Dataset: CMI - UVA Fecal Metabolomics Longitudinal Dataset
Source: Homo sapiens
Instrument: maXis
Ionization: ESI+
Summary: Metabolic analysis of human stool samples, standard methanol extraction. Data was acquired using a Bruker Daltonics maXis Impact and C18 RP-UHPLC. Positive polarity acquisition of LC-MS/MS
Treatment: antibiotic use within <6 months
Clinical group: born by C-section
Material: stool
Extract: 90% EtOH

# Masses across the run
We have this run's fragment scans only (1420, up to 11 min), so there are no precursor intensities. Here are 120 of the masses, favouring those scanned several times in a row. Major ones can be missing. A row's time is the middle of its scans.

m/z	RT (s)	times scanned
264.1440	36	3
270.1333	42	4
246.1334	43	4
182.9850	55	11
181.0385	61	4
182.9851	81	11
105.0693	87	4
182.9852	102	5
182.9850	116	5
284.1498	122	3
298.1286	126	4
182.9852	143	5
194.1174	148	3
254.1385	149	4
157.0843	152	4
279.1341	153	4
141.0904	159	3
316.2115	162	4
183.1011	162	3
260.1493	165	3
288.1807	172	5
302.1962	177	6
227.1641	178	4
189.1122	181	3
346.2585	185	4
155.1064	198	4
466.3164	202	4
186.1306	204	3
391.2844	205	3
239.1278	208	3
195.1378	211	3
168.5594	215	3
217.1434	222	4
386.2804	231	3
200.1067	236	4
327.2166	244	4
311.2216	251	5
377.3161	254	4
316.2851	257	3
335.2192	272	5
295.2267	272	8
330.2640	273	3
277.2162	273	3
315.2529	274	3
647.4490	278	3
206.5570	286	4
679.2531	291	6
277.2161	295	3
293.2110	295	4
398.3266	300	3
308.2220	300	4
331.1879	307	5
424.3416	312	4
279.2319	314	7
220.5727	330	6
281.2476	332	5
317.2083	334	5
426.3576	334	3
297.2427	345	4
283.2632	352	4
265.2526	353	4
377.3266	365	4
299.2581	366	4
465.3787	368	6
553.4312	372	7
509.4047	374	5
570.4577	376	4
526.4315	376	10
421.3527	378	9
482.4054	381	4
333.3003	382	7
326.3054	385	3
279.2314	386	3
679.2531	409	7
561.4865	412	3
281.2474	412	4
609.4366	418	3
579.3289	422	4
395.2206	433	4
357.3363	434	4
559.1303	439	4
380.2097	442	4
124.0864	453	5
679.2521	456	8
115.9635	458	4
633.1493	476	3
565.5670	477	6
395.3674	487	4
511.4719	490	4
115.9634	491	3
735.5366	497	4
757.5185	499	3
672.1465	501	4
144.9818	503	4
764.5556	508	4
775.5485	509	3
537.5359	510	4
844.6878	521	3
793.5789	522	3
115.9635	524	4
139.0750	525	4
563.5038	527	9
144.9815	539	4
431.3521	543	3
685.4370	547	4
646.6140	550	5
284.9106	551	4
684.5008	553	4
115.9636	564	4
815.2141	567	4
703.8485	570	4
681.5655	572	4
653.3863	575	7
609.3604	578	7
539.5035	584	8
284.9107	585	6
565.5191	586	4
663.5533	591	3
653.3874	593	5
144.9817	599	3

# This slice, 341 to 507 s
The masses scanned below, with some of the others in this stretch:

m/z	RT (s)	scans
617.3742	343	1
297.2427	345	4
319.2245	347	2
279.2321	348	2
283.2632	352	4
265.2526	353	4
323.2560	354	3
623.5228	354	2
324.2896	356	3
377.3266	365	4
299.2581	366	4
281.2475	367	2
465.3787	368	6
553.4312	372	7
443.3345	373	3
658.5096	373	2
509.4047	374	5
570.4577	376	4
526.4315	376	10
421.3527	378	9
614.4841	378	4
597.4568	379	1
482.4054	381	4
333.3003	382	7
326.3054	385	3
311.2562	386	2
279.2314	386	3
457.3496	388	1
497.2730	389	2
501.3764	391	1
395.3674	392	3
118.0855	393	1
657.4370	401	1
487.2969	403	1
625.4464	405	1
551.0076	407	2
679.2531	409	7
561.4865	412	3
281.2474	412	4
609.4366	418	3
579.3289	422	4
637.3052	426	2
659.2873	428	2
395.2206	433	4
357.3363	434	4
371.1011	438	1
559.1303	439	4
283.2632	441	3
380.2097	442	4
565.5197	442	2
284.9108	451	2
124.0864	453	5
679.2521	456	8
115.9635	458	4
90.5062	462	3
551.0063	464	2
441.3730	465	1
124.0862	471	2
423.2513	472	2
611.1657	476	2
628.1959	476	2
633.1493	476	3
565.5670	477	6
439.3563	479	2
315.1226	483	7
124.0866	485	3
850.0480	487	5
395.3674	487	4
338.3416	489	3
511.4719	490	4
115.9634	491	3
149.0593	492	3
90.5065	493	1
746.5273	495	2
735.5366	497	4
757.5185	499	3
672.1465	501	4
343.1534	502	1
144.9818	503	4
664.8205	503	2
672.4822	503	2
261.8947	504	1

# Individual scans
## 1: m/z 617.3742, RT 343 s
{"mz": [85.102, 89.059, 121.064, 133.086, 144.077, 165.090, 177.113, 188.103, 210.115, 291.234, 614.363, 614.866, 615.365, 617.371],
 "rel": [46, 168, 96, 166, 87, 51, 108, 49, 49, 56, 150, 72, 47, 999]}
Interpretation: Small ions: 133.086 C6H13O3+, 89.059 C4H9O2+, 85.102 C6H13+. Commonly read as 133.086 (polyethylene glycol unit), 89.059 (polyethylene glycol unit), though other structures fit. No formula scored well. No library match.

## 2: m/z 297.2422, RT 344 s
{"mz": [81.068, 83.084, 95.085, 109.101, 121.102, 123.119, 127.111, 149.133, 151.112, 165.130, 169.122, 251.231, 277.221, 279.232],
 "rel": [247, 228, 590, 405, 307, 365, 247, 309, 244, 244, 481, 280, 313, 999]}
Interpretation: The ion is C18H33O3+. Estimated probability 1.00.
Peaks:
- 279.232 C18H31O2+
- 169.122 C10H17O2+
- 151.112 C10H15O+
- 149.133 C11H17+
- 127.111 C8H15O+
- 109.101 C8H13+
- 95.085 C7H11+
- 83.084 C6H11+

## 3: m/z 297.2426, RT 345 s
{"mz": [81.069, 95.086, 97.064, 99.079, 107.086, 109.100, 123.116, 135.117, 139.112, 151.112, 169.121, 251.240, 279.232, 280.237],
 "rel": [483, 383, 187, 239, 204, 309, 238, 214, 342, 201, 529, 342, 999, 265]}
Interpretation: The ion is C18H33O3+. Estimated probability 1.00.
Peaks:
- 279.232 C18H31O2+
- 169.121 C10H17O2+
- 139.112 C9H15O+
- 135.117 C10H15+
- 123.116 C9H15+
- 109.100 C8H13+
- 107.086 C8H11+
- 99.079 C6H11O+
- 97.064 C6H9O+
- 95.086 C7H11+
- 81.069 C6H9+

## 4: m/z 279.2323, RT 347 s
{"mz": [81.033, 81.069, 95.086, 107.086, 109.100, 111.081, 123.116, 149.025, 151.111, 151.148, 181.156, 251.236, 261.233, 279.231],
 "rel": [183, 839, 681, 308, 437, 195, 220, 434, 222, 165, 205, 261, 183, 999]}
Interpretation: The ion is C18H31O2+. Estimated probability 1.00.
Peaks:
- 279.231 C18H31O2+ precursor
- 251.236 C17H31O+
- 151.148 C11H19+
- 151.111 C10H15O+
- 123.116 C9H15+
- 111.081 C7H11O+
- 109.100 C8H13+
- 95.086 C7H11+
- 81.069 C6H9+
- 81.033 C5H5O+

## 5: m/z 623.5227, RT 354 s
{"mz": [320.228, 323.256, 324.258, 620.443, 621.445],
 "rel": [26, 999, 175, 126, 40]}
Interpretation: The ion is C36H72NaO6+. Estimated probability 0.97. Likely class: Fatty Acyls.

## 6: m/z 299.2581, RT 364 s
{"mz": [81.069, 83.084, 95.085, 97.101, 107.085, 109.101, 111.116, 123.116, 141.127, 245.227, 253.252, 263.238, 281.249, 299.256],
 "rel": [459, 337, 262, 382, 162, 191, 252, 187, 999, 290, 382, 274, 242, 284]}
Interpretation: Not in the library, but it fragments like FA 18:2 offset by +18.0106 = +H2O. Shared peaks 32, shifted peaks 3. That gives C18H35O3+. The formula is firmer than the structure.
Peaks:
- 299.256 C18H35O3+ precursor
- 245.227 C18H29+
- 141.127 C9H17O+
- 123.116 C9H15+
- 111.116 C8H15+
- 109.101 C8H13+
- 107.085 C8H11+
- 97.101 C7H13+
- 95.085 C7H11+
- 83.084 C6H11+
- 81.069 C6H9+

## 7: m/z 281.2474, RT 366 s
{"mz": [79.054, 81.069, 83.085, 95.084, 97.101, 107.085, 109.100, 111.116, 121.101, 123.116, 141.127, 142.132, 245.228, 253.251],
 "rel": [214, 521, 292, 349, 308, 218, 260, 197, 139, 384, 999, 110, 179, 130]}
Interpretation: The ion is C18H33O2+. Estimated probability 1.00.
Peaks:
- 253.251 C17H33O+
- 141.127 C9H17O+
- 123.116 C9H15+
- 121.101 C9H13+
- 111.116 C8H15+
- 109.100 C8H13+
- 107.085 C8H11+
- 97.101 C7H13+
- 95.084 C7H11+
- 83.085 C6H11+
- 81.069 C6H9+
- 79.054 C6H7+

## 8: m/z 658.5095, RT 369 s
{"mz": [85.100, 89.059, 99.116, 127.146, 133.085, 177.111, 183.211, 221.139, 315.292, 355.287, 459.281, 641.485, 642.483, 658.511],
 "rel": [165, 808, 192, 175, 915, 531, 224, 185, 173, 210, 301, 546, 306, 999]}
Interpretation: The ion is C33H72NO11+. Estimated probability 0.99.
Peaks:
- 658.511 C33H72NO11+ precursor
- 641.485 C33H69O11+
- 459.281 C20H43O11+
- 355.287 C24H37NO+•
- 315.292 C22H37N+•
- 221.139 C13H19NO2+•
- 183.211 C13H27+
- 177.111 C8H17O4+
- 133.085 C6H13O3+
- 99.116 C7H15+
- 89.059 C4H9O2+
- 85.100 C6H13+

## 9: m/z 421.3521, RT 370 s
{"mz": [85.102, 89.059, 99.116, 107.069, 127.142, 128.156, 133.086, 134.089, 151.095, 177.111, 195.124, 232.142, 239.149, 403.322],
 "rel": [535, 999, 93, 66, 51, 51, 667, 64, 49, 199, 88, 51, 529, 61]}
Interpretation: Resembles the [M+H]+ spectrum of Laureth-5 (CCCCCCCCCCCCOCCOCCOCCOCCOCCO, m/z 407.3367); the precursor differs by +CH2. (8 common, 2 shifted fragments) Likely C23H48O6, observed as [M+H]+. Treat the relationship as a lead only.
Peaks:
- 239.149 C10H23O6+
- 99.116 C7H15+
- 85.102 C6H13+

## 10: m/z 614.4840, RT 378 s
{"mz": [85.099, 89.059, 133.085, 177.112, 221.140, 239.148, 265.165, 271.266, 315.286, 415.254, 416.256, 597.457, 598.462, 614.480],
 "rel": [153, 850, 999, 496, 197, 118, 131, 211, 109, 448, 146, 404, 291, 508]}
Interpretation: Tentatively CCCCCCCCCCCCCOCCOCCOCCOCCOCCOCCOCCOCCOCCO or a related isomer (C31H64O10, [M+NH4]+). Estimated probability 0.51. Likely class: Organooxygen compounds.
Peaks:
- 614.480 C31H68NO10+ precursor
- 597.457 C31H65O10+
- 415.254 C18H39O10+
- 315.286 C19H39O3+
- 265.165 C12H25O6+
- 239.148 C10H23O6+
- 221.140 C13H19NO2+•
- 177.112 C8H17O4+
- 133.085 C6H13O3+
- 89.059 C4H9O2+
Chance of each structure for C31H64O10 [M+NH4]+:
- CCCCCCCCCCCCCOCCOCCOCCOCCOCCOCCOCCOCCOCCO 37%
- CC(C)CCCCCCCCCCOCCOCCOCCOCCOCCOCCOCCOCCOCCO 6%
- CCCCCCCCCCC(C)COCCOCCOCCOCCOCCOCCOCCOCCOCCO 4%
- none of these 53%

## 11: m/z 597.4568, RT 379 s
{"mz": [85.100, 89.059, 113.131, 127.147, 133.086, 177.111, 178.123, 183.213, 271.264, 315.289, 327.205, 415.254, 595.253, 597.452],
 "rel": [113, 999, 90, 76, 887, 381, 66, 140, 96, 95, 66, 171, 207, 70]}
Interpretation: Appears at about the same time as scan 10, and the two masses fit one molecule, C31H64O10, as [M+NH4]+ there and [M+H]+ here. So this ion is probably C31H65O10+.
Peaks:
- 597.452 C31H65O10+ precursor
- 415.254 C18H39O10+
- 315.289 C19H39O3+
- 271.264 C17H35O2+
- 177.111 C8H17O4+
- 133.086 C6H13O3+
- 127.147 C9H19+
- 113.131 C8H17+
- 89.059 C4H9O2+
- 85.100 C6H13+
Chance of each structure for C31H64O10 [M+H]+:
- CCCCCCCCCCCCCOCCOCCOCCOCCOCCOCCOCCOCCOCCO 26%
- CC(C)CCCCCCCCCCOCCOCCOCCOCCOCCOCCOCCOCCOCCO 4%
- CCCCCCCCCCC(C)COCCOCCOCCOCCOCCOCCOCCOCCOCCO 3%
- none of these 67%

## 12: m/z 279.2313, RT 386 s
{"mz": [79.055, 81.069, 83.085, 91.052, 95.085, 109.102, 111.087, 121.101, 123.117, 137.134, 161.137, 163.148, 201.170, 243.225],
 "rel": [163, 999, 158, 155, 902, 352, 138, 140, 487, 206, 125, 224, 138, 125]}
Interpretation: The ion is C18H31O2+. Estimated probability 0.98.
Peaks:
- 163.148 C12H19+
- 123.117 C9H15+
- 121.101 C9H13+
- 95.085 C7H11+
- 83.085 C6H11+
- 81.069 C6H9+
- 79.055 C6H7+

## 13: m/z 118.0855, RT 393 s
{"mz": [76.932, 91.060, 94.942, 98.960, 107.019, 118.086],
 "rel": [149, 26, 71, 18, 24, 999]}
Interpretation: Best ion formula, uncertain: C5H12NO2+. A better scan would help confirm this.

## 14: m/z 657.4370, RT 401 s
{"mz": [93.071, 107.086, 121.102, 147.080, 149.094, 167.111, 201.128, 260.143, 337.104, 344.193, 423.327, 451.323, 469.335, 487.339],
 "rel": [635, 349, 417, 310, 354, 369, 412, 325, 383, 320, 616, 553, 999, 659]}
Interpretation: Small ions: 107.086 C8H11+. No formula scored well. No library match.

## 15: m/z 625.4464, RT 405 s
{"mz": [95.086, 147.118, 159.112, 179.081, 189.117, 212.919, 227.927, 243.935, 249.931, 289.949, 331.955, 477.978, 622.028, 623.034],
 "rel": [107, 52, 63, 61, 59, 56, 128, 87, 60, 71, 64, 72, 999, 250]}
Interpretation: Best ion formula, uncertain: C39H61O6+. A better scan would help confirm this. Some main peaks are unassigned, so the spectrum may be mixed.

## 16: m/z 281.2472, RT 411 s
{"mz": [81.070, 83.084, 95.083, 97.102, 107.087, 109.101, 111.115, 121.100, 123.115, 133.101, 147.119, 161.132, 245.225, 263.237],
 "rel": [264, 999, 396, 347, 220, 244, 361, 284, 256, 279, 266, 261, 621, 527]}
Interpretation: The ion is C18H33O2+. Estimated probability 1.00.
Peaks:
- 263.237 C18H31O+
- 245.225 C18H29+
- 133.101 C10H13+
- 123.115 C9H15+
- 121.100 C9H13+
- 109.101 C8H13+
- 97.102 C7H13+
- 83.084 C6H11+
- 81.070 C6H9+

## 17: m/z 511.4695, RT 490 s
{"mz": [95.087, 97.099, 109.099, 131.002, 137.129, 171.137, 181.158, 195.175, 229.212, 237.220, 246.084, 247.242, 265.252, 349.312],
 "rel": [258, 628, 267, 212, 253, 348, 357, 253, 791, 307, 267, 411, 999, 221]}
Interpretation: Best ion formula, uncertain: C32H63O4+. A better scan would help confirm this. Some main peaks are unassigned, so the spectrum may be mixed.

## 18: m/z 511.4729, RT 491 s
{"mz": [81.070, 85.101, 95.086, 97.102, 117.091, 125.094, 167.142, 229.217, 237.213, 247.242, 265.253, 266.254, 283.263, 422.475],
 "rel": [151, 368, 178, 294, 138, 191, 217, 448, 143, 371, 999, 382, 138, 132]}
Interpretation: Best ion formula, uncertain: C32H63O4+. A better scan would help confirm this.

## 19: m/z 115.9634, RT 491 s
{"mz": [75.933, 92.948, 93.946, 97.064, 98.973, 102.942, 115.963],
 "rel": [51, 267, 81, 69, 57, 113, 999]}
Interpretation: Reads as inorganic or metal-containing ion. A better scan would help confirm this. Estimated probability 0.74.

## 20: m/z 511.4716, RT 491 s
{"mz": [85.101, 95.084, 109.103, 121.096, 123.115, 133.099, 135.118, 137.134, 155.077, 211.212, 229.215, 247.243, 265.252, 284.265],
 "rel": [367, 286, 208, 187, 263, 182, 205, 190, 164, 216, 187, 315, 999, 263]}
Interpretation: Best ion formula, uncertain: C32H63O4+. Some main peaks are unassigned, so the spectrum may be mixed.

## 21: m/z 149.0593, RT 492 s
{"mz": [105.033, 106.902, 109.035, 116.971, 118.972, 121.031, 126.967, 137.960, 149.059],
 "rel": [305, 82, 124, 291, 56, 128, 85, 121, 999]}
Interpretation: C9H9O2+; most likely C9H8O2 as [M+H]+. No structure assigned.

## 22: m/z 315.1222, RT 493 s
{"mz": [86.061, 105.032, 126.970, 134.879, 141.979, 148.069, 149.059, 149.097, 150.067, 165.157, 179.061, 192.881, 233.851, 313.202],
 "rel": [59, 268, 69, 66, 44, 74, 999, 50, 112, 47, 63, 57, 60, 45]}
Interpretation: [M+H]+ of C18H18O5, probably Diethylene glycol dibenzoate, O=C(OCCOCCOC(=O)c1ccccc1)c1ccccc1. A better scan would help confirm this. Estimated probability 0.72.
Peaks:
- 150.067 C9H10O2+•
- 149.059 C9H9O2+ (piece *CCOC(=O)c1ccccc1)
Chance of each structure for C18H18O5 [M+H]+:
- Diethylene glycol dibenzoate, O=C(OCCOCCOC(=O)c1ccccc1)c1ccccc1 72%
- none of these 28%

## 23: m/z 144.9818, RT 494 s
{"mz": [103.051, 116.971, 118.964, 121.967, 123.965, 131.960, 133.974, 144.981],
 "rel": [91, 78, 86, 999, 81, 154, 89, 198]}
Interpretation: Reads as inorganic or metal-containing ion. Estimated probability 0.80.

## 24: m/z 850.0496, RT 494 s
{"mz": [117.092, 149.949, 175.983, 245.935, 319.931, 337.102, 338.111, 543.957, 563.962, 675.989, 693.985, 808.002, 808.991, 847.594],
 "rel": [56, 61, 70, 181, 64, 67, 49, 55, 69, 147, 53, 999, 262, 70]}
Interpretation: Neutral losses: C3H6 to 808.002. Small ions: 117.092 C6H13O2+. No formula scored well. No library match.

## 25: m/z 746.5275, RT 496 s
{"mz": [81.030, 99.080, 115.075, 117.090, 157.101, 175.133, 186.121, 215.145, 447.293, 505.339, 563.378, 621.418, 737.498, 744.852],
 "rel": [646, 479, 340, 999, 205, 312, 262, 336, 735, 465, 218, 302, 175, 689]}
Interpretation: Small ions: 157.101 C12H13+. No formula scored well. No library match.

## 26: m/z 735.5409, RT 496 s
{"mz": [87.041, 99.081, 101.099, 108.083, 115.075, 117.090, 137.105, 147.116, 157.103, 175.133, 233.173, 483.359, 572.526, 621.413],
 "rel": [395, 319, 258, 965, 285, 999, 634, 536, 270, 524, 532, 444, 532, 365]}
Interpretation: Small ions: 147.116 C11H15+, 115.075 C6H11O2+, 99.081 C6H11O+. No formula scored well. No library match.

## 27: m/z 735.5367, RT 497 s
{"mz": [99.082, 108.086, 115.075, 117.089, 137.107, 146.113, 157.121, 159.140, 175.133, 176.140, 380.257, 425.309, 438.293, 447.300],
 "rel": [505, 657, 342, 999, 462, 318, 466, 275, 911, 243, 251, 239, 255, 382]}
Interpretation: Small ions: 137.107 C8H13N2+. No formula scored well. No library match.

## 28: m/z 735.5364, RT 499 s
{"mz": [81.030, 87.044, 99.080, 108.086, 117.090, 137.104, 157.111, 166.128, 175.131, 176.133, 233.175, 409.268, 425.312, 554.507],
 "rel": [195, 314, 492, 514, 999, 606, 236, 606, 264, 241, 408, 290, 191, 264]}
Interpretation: Small ions: 87.044 C4H7O2+. No formula scored well. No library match.

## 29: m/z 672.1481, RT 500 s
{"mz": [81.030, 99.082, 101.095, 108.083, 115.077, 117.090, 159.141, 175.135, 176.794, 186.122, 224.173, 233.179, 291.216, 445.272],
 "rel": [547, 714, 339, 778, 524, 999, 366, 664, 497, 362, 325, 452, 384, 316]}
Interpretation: No formula scored well. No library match.

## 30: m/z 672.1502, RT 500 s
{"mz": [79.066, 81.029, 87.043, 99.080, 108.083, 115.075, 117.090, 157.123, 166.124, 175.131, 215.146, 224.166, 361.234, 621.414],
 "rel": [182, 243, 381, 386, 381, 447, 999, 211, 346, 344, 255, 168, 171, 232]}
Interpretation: Small ions: 157.123 C9H17O2+, 87.043 C4H7O2+. No formula scored well. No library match.

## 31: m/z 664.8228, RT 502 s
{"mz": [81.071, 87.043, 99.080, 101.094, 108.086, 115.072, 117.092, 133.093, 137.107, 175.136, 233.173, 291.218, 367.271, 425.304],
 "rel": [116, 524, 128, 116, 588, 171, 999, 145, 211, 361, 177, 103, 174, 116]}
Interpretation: Small ions: 137.107 C8H13N2+, 87.043 C4H7O2+. No formula scored well. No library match.

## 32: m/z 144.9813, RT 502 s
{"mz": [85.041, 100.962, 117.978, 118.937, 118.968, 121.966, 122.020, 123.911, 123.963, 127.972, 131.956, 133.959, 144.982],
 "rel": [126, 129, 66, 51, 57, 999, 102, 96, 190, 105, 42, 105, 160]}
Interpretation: Reads as inorganic or metal-containing ion. Estimated probability 0.80.

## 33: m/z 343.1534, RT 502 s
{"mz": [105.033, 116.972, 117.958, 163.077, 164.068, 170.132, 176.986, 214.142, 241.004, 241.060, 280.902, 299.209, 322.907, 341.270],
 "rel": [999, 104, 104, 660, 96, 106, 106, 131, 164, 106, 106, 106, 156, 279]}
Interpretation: [M+H]+ of C20H22O5; probably Di(propylene glycol) dibenzoate, CC(COCC(C)OC(=O)c1ccccc1)OC(=O)c1ccccc1 or a near isomer.

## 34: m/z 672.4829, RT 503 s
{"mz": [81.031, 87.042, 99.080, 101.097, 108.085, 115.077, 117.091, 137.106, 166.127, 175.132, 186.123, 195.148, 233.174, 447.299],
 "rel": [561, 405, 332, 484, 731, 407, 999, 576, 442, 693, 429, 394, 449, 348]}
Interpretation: Small ions: 137.106 C8H13N2+, 117.091 C6H13O2+. No formula scored well. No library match.

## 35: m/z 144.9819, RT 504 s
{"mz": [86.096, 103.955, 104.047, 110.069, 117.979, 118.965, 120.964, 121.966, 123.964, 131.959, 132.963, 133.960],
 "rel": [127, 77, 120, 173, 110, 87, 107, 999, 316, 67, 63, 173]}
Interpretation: Reads as inorganic or metal-containing ion. Estimated probability 0.80.

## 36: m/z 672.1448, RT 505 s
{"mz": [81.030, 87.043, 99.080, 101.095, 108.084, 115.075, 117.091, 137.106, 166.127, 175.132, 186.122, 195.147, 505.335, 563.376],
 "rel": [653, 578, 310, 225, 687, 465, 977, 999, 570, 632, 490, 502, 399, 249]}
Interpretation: Small ions: 117.091 C6H13O2+, 87.043 C4H7O2+. No formula scored well. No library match.

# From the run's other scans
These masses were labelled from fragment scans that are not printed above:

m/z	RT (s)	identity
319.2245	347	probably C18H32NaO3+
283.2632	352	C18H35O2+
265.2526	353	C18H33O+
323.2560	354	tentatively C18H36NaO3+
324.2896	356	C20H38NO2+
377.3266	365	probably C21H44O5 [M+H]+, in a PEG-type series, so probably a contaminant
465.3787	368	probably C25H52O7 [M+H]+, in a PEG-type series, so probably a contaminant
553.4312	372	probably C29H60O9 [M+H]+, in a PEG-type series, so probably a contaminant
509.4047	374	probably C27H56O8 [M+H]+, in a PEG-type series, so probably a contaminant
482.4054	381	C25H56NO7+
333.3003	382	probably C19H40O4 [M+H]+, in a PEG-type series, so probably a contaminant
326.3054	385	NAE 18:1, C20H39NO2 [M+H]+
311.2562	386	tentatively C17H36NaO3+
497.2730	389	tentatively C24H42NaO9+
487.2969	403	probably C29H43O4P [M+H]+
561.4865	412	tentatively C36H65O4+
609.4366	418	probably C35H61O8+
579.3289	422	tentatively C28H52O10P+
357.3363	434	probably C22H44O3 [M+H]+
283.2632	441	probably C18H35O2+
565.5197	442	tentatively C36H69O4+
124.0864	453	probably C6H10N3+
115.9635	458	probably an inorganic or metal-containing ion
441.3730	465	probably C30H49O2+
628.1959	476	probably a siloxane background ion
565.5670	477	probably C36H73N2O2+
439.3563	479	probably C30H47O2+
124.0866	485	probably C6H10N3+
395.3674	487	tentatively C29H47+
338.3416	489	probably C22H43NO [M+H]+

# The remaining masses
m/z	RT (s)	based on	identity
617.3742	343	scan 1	unassigned
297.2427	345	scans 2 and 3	C18H33O3+
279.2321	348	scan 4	C18H31O2+
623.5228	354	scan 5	C36H72NaO6+
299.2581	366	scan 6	C18H35O3+
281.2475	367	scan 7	C18H33O2+
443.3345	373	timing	probably [M+Na]+ of the molecule that gives 421.3527 (C23H48O6), in a PEG-type series, so probably a contaminant
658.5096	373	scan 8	C33H72NO11+
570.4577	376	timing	probably [M+NH4]+ of the molecule that gives 553.4312 (C29H60O9), in a PEG-type series, so probably a contaminant
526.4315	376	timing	probably [M+NH4]+ of the molecule that gives 509.4047 (C27H56O8), in a PEG-type series, so probably a contaminant
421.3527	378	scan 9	probably C23H48O6 [M+H]+, in a PEG-type series, so probably a contaminant
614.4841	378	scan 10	tentatively CCCCCCCCCCCCCOCCOCCOCCOCCOCCOCCOCCOCCOCCO or an isomer, C31H64O10 [M+NH4]+, usually a lab contaminant
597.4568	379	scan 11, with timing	probably [M+H]+ of the molecule that gives 614.4841 (tentatively CCCCCCCCCCCCCOCCOCCOCCOCCOCCOCCOCCOCCOCCO or an isomer), usually a lab contaminant
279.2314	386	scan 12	C18H31O2+
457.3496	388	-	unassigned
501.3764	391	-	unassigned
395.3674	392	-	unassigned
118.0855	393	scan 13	tentatively C5H12NO2+
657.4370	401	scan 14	unassigned
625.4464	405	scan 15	tentatively C39H61O6+ (the spectrum may be mixed)
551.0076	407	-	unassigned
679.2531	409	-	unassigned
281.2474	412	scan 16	C18H33O2+
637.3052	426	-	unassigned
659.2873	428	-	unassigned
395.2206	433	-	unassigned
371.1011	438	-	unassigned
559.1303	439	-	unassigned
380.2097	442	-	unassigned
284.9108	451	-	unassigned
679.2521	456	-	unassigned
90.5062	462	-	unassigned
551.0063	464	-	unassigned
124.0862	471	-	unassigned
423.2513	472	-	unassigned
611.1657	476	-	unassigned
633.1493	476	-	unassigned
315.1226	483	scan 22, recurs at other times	likely Diethylene glycol dibenzoate, C18H18O5 [M+H]+, usually a lab contaminant (perhaps background, or a peak's tail)
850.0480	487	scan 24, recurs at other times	unassigned (perhaps background, or a peak's tail)
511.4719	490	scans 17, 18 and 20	tentatively C32H63O4+ (the spectrum may be mixed)
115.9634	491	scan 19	probably an inorganic or metal-containing ion
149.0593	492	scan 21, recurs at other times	probably C9H8O2 [M+H]+ (perhaps background, or a peak's tail)
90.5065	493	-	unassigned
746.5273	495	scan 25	unassigned
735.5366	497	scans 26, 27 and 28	unassigned
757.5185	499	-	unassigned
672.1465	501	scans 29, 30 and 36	unassigned
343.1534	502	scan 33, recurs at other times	likely Di(propylene glycol) dibenzoate or an isomer, C20H22O5 [M+H]+, usually a lab contaminant (perhaps background, or a peak's tail)
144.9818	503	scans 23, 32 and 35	probably an inorganic or metal-containing ion
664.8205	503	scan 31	unassigned
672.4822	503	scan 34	unassigned
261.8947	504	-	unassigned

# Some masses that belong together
- At 372 s, 2 masses probably come from one molecule, C29H60O9, in a PEG-type series, so probably a contaminant: 553.4312 [M+H]+ and 570.4577 [M+NH4]+.
- At 374 s, 2 masses probably come from one molecule, C27H56O8, in a PEG-type series, so probably a contaminant: 509.4047 [M+H]+ and 526.4315 [M+NH4]+.
- At 378 s, 2 masses probably come from one molecule, C23H48O6, in a PEG-type series, so probably a contaminant: 421.3527 [M+H]+ and 443.3345 [M+Na]+.
- At 378 s, 2 masses probably come from one molecule, tentatively CCCCCCCCCCCCCOCCOCCOCCOCCOCCOCCOCCOCCOCCO or an isomer (C31H64O10), usually a lab contaminant: 614.4841 [M+NH4]+ and 597.4568 [M+H]+.